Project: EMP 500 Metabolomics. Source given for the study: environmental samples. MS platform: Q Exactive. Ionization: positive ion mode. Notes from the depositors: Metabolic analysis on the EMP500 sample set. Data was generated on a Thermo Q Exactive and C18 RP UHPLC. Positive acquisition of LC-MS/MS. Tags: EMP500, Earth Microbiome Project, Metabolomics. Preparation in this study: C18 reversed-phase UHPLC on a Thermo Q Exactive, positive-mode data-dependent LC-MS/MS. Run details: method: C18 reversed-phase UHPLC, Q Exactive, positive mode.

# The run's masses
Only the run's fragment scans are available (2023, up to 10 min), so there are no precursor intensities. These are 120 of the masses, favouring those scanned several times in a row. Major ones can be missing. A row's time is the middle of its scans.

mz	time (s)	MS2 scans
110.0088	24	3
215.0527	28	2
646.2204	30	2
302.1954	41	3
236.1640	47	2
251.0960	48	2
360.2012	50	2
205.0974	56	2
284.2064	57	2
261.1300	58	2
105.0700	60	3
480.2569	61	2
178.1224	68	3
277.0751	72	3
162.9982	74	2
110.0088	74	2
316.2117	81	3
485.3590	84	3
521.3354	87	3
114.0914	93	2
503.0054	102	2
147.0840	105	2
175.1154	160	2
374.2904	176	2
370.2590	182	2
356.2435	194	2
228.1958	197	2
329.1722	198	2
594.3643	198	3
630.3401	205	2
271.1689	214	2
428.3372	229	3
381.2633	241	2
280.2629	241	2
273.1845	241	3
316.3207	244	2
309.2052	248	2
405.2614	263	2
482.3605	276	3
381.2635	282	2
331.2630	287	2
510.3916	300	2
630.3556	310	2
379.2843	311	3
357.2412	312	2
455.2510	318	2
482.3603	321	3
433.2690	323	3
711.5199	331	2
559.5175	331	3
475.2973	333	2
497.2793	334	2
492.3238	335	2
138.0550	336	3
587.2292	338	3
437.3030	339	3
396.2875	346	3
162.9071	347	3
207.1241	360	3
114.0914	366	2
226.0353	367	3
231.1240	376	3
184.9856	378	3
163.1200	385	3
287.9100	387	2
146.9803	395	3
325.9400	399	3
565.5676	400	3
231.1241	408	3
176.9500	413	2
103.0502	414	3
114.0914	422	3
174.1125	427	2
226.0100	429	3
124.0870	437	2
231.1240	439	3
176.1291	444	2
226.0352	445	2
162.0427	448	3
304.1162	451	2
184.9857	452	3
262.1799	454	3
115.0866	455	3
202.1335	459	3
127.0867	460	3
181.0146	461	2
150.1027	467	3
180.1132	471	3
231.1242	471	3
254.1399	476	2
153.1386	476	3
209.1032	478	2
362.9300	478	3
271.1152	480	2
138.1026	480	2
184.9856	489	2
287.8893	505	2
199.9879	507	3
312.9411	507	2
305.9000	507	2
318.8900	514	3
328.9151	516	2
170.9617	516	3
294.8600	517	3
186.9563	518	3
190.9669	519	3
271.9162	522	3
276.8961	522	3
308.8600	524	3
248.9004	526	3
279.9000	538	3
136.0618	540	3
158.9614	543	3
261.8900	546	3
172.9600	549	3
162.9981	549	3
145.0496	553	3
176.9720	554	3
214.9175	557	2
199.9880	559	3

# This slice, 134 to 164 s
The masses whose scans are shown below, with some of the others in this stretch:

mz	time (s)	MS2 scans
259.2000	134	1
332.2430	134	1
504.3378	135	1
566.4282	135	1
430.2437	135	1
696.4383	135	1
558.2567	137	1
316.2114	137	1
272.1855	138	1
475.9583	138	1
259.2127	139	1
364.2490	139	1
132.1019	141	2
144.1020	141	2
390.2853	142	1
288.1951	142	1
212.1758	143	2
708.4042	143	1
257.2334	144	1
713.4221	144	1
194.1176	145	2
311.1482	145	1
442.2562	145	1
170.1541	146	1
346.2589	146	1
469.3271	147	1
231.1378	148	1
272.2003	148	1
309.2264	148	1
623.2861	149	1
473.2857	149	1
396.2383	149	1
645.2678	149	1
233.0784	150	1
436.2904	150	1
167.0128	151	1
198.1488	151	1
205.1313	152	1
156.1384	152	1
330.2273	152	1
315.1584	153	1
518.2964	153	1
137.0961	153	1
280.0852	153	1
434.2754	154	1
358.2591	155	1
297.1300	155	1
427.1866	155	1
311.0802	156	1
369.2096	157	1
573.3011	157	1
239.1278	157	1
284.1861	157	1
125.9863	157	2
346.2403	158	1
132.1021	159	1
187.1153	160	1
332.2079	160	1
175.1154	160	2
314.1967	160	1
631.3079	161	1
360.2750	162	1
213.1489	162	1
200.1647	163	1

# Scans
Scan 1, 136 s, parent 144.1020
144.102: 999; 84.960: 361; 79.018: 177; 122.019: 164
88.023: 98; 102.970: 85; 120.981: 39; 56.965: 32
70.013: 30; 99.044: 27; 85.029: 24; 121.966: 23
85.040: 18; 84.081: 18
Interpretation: Ion formula probably C7H14NO2+.

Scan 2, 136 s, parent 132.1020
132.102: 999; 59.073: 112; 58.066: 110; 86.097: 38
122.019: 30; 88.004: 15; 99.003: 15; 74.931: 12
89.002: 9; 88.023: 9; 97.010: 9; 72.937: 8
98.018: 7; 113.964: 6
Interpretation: Ion C6H14NO2+, likely [M+H]+ of C6H13NO2; structure open. This scan alone may not settle the call. Confidence 0.84.
Assigned peaks:
  132.102 C6H14NO2+ precursor
  86.097 C5H12N+ (CH2O2 lost)
  58.066 C3H8N+ (C3H6O2 lost)
Candidates for C6H13NO2 [M+H]+, with the chance of each:
  Leucine, CC(C)CC(N)C(=O)O 0.06
  Isoleucine, CCC(C)C(N)C(=O)O 0.04
  none of these 0.90

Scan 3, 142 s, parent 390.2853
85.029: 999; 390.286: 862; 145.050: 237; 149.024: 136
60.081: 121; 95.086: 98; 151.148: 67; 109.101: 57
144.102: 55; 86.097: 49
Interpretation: Level 3: CAR 13:0;O2 | C20H39NO6 | [M+H]+. Only the carbons, unsaturation and extra oxygens of the chain are known.
Assigned peaks:
  390.286 C20H40NO6+ precursor
  151.148 C11H19+
  149.024 C8H5O3+
  145.050 C6H9O4+
  144.102 C7H14NO2+
  109.101 C8H13+
  95.086 C7H11+
  86.097 C5H12N+
  85.029 C4H5O2+
  60.081 C3H10N+

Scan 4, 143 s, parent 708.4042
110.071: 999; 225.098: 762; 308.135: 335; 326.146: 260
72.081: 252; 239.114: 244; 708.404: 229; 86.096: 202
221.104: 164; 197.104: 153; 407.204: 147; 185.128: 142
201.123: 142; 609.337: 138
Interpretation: Ion C32H54N9O9+, likely [M+H]+ of C32H53N9O9; structure open. Confidence 0.99.
Assigned peaks:
  708.404 C32H54N9O9+ precursor
  609.337 C27H45N8O8+ (C5H9NO lost)
  225.098 C9H13N4O3+
  221.104 C10H13N4O2+
  201.123 C9H17N2O3+
  197.104 C8H13N4O2+
  185.128 C9H17N2O2+
  110.071 C5H8N3+
  86.096 C5H12N+
  72.081 C4H10N+

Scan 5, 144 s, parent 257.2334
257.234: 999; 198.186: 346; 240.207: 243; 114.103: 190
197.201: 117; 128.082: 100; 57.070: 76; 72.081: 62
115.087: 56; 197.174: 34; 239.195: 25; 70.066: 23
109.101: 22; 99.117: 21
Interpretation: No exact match. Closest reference: a known compound, CCCCC(=O)NCCCCN=C(N)N ([M+H]+ 215.1866), shifted by +42.0470 (+C3H6). Formula C13H28N4O, [M+H]+. The scaffold is a hypothesis.
Assigned peaks:
  257.234 C13H29N4O+ precursor
  240.207 C13H26N3O+ (NH3 lost)
  198.186 C12H24NO+ (CH5N3 lost)
  197.201 C12H25N2+ (CH4N2O lost)
  115.087 C5H11N2O+
  114.103 C5H12N3+
  99.117 C7H15+
  72.081 C4H10N+
  57.070 C4H9+

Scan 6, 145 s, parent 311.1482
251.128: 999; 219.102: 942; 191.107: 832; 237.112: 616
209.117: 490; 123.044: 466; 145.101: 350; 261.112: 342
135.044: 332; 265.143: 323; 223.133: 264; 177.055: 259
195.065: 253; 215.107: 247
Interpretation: Best formula C16H22O6 as [M+H]+; not identified further.
Assigned peaks:
  265.143 C15H21O4+ (CH2O2 lost)
  261.112 C15H17O4+
  251.128 C14H19O4+ (C2H4O2 lost)
  237.112 C13H17O4+ (C3H6O2 lost)
  223.133 C13H19O3+ (C3H4O3 lost)
  219.102 C13H15O3+ (C3H8O3 lost)
  215.107 C14H15O2+
  209.117 C12H17O3+
  195.065 C10H11O4+
  191.107 C12H15O2+
  177.055 C10H9O3+
  145.101 C11H13+
  135.044 C8H7O2+
  123.044 C7H7O2+

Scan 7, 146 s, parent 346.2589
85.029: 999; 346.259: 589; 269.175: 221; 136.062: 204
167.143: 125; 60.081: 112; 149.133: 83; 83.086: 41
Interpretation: Lipid: CAR 11:0;O (C18H35NO5, [M+H]+).
Assigned peaks:
  346.259 C18H36NO5+ precursor
  269.175 C15H25O4+
  167.143 C11H19O+
  149.133 C11H17+
  85.029 C4H5O2+
  83.086 C6H11+
  60.081 C3H10N+

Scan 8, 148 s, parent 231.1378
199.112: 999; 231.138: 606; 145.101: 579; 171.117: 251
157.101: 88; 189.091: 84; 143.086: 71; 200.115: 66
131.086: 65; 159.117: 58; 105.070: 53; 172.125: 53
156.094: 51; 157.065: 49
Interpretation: Composition C15H19O2+; not identified further. Possibly formed in the source. Confidence 1.00.
Assigned peaks:
  231.138 C15H19O2+ precursor
  199.112 C14H15O+ (CH4O lost)
  189.091 C12H13O2+ (C3H6 lost)
  171.117 C13H15+ (C2H4O2 lost)
  159.117 C12H15+ (C3H4O2 lost)
  157.101 C12H13+ (C3H6O2 lost)
  157.065 C11H9O+ (C4H10O lost)
  145.101 C11H13+ (C4H6O2 lost)
  143.086 C11H11+ (C4H8O2 lost)
  131.086 C10H11+
  105.070 C8H9+

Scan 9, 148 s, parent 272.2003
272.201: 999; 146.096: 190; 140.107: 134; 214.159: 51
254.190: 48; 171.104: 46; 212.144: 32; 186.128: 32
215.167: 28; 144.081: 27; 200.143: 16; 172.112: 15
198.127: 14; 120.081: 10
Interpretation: Ion C18H26NO+, likely [M+H]+ of C18H25NO; structure open. Confidence 0.84.
Assigned peaks:
  272.201 C18H26NO+ precursor
  254.190 C18H24N+ (H2O lost)
  215.167 C15H21N+•
  214.159 C15H20N+ (C3H6O lost)
  212.144 C15H18N+ (C3H8O lost)
  200.143 C14H18N+ (C4H8O lost)
  198.127 C14H16N+ (C4H10O lost)
  186.128 C13H16N+ (C5H10O lost)
  172.112 C12H14N+
  171.104 C12H13N+•
  146.096 C10H12N+
  144.081 C10H10N+
  140.107 C8H14NO+
  120.081 C8H10N+

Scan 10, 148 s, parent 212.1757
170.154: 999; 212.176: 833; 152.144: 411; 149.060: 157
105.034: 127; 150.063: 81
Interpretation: Ion C11H22N3O+, likely [M+H]+ of C11H21N3O; structure open. Confidence 0.79.
Assigned peaks:
  212.176 C11H22N3O+ precursor
  170.154 C10H20NO+ (CH2N2 lost)
  152.144 C10H18N+ (CH4N2O lost)
  105.034 C7H5O+

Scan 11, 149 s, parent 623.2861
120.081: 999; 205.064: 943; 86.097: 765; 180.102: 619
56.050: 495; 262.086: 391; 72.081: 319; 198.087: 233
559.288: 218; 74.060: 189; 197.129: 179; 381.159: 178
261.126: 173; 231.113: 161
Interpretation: Ion C28H43N6O8S+, likely [M+H]+ of C28H42N6O8S; structure open. Confidence 0.96. Class: Carboxylic acids and derivatives.
Assigned peaks:
  559.288 C27H39N6O7+ (CH4OS lost)
  231.113 C13H15N2O2+
  198.087 C8H12N3O3+
  197.129 C10H17N2O2+
  180.102 C10H14NO2+
  120.081 C8H10N+
  86.097 C5H12N+
  74.060 C3H8NO+
  72.081 C4H10N+
  56.050 C3H6N+

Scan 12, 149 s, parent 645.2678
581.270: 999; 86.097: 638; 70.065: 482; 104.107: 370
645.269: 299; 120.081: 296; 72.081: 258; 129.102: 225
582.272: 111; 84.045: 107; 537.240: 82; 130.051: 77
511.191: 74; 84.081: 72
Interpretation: Comes out with scan 11, and together they fit one molecule, C28H42N6O8S, as [M+H]+ there and [M+Na]+ here. Going by this scan only: Tentative formulas, best first: C29H45N2O12S+ 0.13. Fragments with one fitting formula: 130.051 C5H8NO3+, 120.081 C8H10N+, 104.107 C5H14NO+, 86.097 C5H12N+, 84.081 C5H10N+, 84.045 C4H6NO+, 72.081 C4H10N+, 70.065 C4H8N+. Commonly read as 120.081 (phenylalanine immonium), 104.107 (choline), 86.097 (leucine or isoleucine immonium), though other structures fit.

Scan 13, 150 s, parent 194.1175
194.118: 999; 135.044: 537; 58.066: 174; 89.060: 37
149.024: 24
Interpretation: Ion C11H16NO2+, likely [M]+ of C11H16NO2; structure open. Confidence 0.87.
Assigned peaks:
  194.118 C11H16NO2+ precursor
  135.044 C8H7O2+ (C3H9N lost)
  58.066 C3H8N+
Candidates for C11H16NO2 [M]+, with the chance of each:
  (4-carboxyphenyl)methyl-trimethylazanium, C[N+](C)(C)Cc1ccc(C(=O)O)cc1 0.57
  (3-carboxyphenyl)methyl-trimethylazanium, C[N+](C)(C)Cc1cccc(C(=O)O)c1 0.06
  none of these 0.37

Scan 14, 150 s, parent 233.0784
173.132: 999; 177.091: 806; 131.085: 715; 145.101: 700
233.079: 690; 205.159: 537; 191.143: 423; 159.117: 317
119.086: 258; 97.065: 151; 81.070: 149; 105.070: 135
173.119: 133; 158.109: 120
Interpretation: Ion C11H14NaO4+, likely [M+Na]+ of C11H14O4; structure open. Confidence 0.94.
Assigned peaks:
  233.079 C11H14NaO4+ precursor
  131.085 C10H11+
  119.086 C9H11+
  105.070 C8H9+
  97.065 C6H9O+
  81.070 C6H9+

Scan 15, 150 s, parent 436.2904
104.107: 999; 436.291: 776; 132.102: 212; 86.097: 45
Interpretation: Ion formula probably C21H42NO8+. This ion alone may not settle the call. Confidence 0.78.
Assigned peaks:
  436.291 C21H42NO8+ precursor
  132.102 C6H14NO2+
  104.107 C5H14NO+
  86.097 C5H12N+

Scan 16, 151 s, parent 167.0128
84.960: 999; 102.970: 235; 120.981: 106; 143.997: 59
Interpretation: Likely inorganic or metal-containing ion. Confidence 0.80.

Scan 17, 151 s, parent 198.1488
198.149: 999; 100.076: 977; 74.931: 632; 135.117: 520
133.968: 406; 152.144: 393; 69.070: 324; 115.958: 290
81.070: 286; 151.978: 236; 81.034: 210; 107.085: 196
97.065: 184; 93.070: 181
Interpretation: Composition C11H20NO2+; not identified further. This scan alone may not settle the call. Confidence 0.93.
Assigned peaks:
  198.149 C11H20NO2+ precursor
  152.144 C10H18N+ (CH2O2 lost)
  135.117 C10H15+ (CH5NO2 lost)
  107.085 C8H11+ (C3H9NO2 lost)
  100.076 C5H10NO+ (C6H10O lost)
  97.065 C6H9O+
  93.070 C7H9+
  81.070 C6H9+
  81.034 C5H5O+
  69.070 C5H9+

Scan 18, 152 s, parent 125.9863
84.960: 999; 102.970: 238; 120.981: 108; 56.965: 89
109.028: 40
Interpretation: Likely calcium adduct ion: CaC3H4NO2+. Confidence 0.65.

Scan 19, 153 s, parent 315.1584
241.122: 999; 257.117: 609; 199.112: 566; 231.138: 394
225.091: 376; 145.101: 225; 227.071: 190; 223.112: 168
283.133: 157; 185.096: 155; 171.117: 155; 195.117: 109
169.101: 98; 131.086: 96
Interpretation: Composition C19H23O4+; not identified further. Confidence 0.96.
Assigned peaks:
  283.133 C18H19O3+ (CH4O lost)
  257.117 C16H17O3+ (C3H6O lost)
  241.122 C16H17O2+ (C3H6O2 lost)
  231.138 C15H19O2+ (C4H4O2 lost)
  227.071 C14H11O3+ (C5H12O lost)
  225.091 C15H13O2+ (C4H10O2 lost)
  223.112 C16H15O+ (C3H8O3 lost)
  199.112 C14H15O+
  195.117 C15H15+
  185.096 C13H13O+
  171.117 C13H15+
  169.101 C13H13+
  145.101 C11H13+
  131.086 C10H11+

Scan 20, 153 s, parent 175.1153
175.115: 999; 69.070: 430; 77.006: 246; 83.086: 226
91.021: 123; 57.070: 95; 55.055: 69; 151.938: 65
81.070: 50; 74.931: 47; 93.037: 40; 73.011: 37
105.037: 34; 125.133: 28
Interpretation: Ion C9H19OS+, likely [M+H]+ of C9H18OS; structure open. Confidence 0.78.
Assigned peaks:
  175.115 C9H19OS+ precursor
  125.133 C9H17+ (H2OS lost)
  105.037 C4H9OS+ (C5H10 lost)
  93.037 C3H9OS+ (C6H10 lost)
  91.021 C3H7OS+ (C6H12 lost)
  83.086 C6H11+ (C3H8OS lost)
  81.070 C6H9+
  77.006 C2H5OS+ (C7H14 lost)
  73.011 C3H5S+
  69.070 C5H9+
  57.070 C4H9+
  55.055 C4H7+

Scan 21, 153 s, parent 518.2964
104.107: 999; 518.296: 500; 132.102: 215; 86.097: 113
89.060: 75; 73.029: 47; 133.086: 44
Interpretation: Ion formula probably C26H40N5O6+. This scan alone may not settle the call. Confidence 0.67.
Assigned peaks:
  518.296 C26H40N5O6+ precursor
  132.102 C6H14NO2+
  104.107 C5H14NO+
  86.097 C5H12N+
  73.029 C3H5O2+

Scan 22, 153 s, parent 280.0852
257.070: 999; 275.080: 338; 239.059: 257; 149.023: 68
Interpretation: Likely metal adduct ion. Confidence 0.57.

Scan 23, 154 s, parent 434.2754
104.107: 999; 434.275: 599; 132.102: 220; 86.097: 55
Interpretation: Ion formula probably C21H40NO8+. This ion alone may not settle the call. Confidence 0.68.
Assigned peaks:
  434.275 C21H40NO8+ precursor
  132.102 C6H14NO2+
  104.107 C5H14NO+
  86.097 C5H12N+

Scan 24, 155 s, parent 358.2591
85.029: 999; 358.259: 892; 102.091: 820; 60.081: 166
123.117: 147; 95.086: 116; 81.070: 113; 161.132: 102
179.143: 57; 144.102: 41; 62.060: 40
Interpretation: Fragments are those of a acylcarnitine. Mass fits CAR 12:1;O, C19H35NO5, as [M+H]+.
Assigned peaks:
  358.259 C19H36NO5+ precursor
  179.143 C12H19O+
  161.132 C12H17+
  144.102 C7H14NO2+
  123.117 C9H15+
  102.091 C5H12NO+
  95.086 C7H11+
  85.029 C4H5O2+
  81.070 C6H9+
  62.060 C2H8NO+
  60.081 C3H10N+

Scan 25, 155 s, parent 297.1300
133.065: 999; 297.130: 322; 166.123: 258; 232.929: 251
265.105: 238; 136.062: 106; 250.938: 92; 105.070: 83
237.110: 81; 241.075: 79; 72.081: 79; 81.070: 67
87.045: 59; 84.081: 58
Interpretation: Precursor loses CH4O to 265.105. Fragments with one fitting formula: 105.070 C8H9+, 87.045 C4H7O2+, 84.081 C5H10N+, 81.070 C6H9+, 72.081 C4H10N+.

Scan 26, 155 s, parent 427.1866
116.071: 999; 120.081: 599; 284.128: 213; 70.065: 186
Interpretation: Tentative formulas, best first: C23H27N2O6+ 0.81. If right, neutral C23H26N2O6, [M+H]+. Under C23H27N2O6+: fragment formulas: 284.128 C17H18NO3+, 120.081 C8H10N+, 116.071 C5H10NO2+, 70.065 C4H8N+.

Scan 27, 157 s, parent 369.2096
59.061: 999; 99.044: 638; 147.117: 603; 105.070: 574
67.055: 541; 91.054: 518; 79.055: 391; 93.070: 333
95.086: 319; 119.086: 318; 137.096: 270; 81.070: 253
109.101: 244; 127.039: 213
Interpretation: Fragments with one fitting formula: 147.117 C11H15+, 137.096 C9H13O+, 127.039 C6H7O3+, 119.086 C9H11+, 109.101 C8H13+, 105.070 C8H9+, 99.044 C5H7O2+, 95.086 C7H11+, 93.070 C7H9+, 91.054 C7H7+, 81.070 C6H9+, 79.055 C6H7+, 67.055 C5H7+, 59.061 C2H7N2+. Commonly read as 91.054 (benzyl or tropylium), though other structures fit.

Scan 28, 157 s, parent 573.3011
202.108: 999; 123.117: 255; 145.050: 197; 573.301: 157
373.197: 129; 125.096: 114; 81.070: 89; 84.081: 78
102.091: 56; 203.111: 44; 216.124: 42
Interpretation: Tentative formulas, best first: C27H45N2O11+ 0.34. Fragments with one fitting formula: 125.096 C8H13O+, 123.117 C9H15+, 84.081 C5H10N+, 81.070 C6H9+.

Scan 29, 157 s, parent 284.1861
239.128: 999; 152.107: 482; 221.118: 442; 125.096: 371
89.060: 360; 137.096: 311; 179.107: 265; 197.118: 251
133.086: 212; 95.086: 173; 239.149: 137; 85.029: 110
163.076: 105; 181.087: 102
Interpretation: Ion formula probably C15H26NO4+. Confidence 0.78.
Assigned peaks:
  239.128 C13H19O4+ (C2H7N lost)
  221.118 C13H17O3+
  197.118 C11H17O3+ (C4H9NO lost)
  181.087 C10H13O3+
  179.107 C11H15O2+
  152.107 C9H14NO+
  137.096 C9H13O+
  125.096 C8H13O+
  95.086 C7H11+
  85.029 C4H5O2+

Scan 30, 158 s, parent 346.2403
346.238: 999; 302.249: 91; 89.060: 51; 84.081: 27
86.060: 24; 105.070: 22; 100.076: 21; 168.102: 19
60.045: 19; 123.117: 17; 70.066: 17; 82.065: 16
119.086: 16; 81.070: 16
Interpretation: Fragments with one fitting formula: 123.117 C9H15+, 119.086 C9H11+, 105.070 C8H9+, 100.076 C5H10NO+, 89.060 C4H9O2+, 86.060 C4H8NO+, 84.081 C5H10N+, 82.065 C5H8N+, 81.070 C6H9+, 70.066 C4H8N+, 60.045 C2H6NO+. Commonly read as 89.060 (polyethylene glycol unit), 84.081 (lysine or pipecolate immonium), 70.066 (proline immonium), though other structures fit.

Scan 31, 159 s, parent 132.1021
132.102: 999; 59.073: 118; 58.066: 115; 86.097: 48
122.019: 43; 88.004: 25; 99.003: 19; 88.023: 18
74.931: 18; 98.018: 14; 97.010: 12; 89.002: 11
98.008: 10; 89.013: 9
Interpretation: [M+H]+ of C6H13NO2; a weak lead is Leucine, CC(C)CC(N)C(=O)O or something close to it. Confidence 0.62. Class: Carboxylic acids and derivatives. This scan alone may not settle the call.
Assigned peaks:
  132.102 C6H14NO2+ precursor
  86.097 C5H12N+ (CH2O2 lost)
  58.066 C3H8N+ (C3H6O2 lost)

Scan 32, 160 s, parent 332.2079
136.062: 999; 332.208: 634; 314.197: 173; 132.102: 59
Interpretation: Ion formula probably C16H30NO6+. This scan alone may not settle the call. Much of the strong signal is not assigned to this ion.

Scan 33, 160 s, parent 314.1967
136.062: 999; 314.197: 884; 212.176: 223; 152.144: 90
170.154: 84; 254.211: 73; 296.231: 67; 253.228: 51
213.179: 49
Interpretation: Ion formula probably C16H28NO5+. This scan alone may not settle the call.

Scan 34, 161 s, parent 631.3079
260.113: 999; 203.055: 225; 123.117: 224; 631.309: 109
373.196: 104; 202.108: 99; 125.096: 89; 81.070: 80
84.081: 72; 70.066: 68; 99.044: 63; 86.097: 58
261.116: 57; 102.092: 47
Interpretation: Tentative formulas, best first: C29H47N2O13+ 0.14. Fragments with one fitting formula: 125.096 C8H13O+, 123.117 C9H15+, 99.044 C5H7O2+, 86.097 C5H12N+, 84.081 C5H10N+, 81.070 C6H9+, 70.066 C4H8N+.

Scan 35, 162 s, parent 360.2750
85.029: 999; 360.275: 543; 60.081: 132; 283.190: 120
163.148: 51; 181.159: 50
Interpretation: Fragments are those of a acylcarnitine. Mass fits CAR 12:0;O, C19H37NO5, as [M+H]+.
Assigned peaks:
  360.275 C19H38NO5+ precursor
  283.190 C16H27O4+
  181.159 C12H21O+
  163.148 C12H19+
  85.029 C4H5O2+
  60.081 C3H10N+

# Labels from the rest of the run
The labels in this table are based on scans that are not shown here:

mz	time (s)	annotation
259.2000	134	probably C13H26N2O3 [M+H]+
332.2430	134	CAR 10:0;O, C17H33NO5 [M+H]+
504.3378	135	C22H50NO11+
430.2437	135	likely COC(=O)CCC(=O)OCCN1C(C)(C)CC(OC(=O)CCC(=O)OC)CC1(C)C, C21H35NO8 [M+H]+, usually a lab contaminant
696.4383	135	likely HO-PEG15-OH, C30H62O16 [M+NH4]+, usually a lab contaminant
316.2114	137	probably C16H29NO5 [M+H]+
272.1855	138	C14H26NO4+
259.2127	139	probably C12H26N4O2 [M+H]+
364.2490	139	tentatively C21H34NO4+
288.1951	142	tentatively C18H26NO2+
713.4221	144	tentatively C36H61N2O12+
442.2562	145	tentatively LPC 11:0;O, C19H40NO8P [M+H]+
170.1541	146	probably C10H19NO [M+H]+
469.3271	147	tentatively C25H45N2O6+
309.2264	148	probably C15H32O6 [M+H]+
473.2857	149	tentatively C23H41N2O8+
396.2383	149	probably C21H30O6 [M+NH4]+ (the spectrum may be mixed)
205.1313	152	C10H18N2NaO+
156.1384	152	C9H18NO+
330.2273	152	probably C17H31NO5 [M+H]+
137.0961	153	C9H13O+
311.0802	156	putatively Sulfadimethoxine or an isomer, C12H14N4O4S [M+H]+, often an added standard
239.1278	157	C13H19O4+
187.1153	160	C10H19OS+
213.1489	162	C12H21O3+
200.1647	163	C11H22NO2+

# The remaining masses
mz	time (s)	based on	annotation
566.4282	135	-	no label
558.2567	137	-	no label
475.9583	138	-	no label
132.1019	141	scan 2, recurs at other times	probably C6H13NO2 [M+H]+ (perhaps background, or a peak's tail)
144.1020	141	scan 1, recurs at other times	tentatively C7H14NO2+ (perhaps background, or a peak's tail)
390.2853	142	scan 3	CAR 13:0;O2, C20H39NO6 [M+H]+
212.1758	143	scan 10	probably C11H21N3O [M+H]+
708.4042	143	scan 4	probably C32H53N9O9 [M+H]+
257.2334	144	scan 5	probably C13H28N4O [M+H]+
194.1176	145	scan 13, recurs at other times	probably C11H16NO2 [M]+ (perhaps background, or a peak's tail)
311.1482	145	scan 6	probably C16H22O6 [M+H]+
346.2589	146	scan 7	CAR 11:0;O, C18H35NO5 [M+H]+
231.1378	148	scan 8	C15H19O2+
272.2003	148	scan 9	probably C18H25NO [M+H]+
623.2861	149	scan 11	probably C28H42N6O8S [M+H]+
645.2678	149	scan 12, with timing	probably [M+Na]+ of the molecule that gives 623.2861 (C28H42N6O8S)
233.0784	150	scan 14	probably C11H14O4 [M+Na]+
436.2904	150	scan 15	tentatively C21H42NO8+
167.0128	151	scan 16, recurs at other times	probably an inorganic or metal-containing ion (perhaps background, or a peak's tail)
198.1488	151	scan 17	probably C11H20NO2+
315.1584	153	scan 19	C19H23O4+
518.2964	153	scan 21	tentatively C26H40N5O6+
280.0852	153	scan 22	probably a metal adduct ion
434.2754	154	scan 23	tentatively C21H40NO8+
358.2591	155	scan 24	CAR 12:1;O, C19H35NO5 [M+H]+
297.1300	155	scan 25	no label
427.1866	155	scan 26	no label
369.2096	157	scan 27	no label
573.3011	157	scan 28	no label
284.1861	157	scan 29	tentatively C15H26NO4+
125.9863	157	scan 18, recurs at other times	probably a calcium adduct ion (perhaps background, or a peak's tail)
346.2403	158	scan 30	no label
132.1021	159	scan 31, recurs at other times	tentatively Leucine or an isomer, C6H13NO2 [M+H]+ (perhaps background, or a peak's tail)
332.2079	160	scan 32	tentatively C16H30NO6+ (the spectrum may be mixed)
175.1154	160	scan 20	probably C9H18OS [M+H]+
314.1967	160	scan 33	tentatively C16H28NO5+
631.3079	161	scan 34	no label
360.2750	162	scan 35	CAR 12:0;O, C19H37NO5 [M+H]+

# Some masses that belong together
- At 149 s, 2 masses probably come from one molecule, C28H42N6O8S: 623.2861 [M+H]+ and 645.2678 [M+Na]+.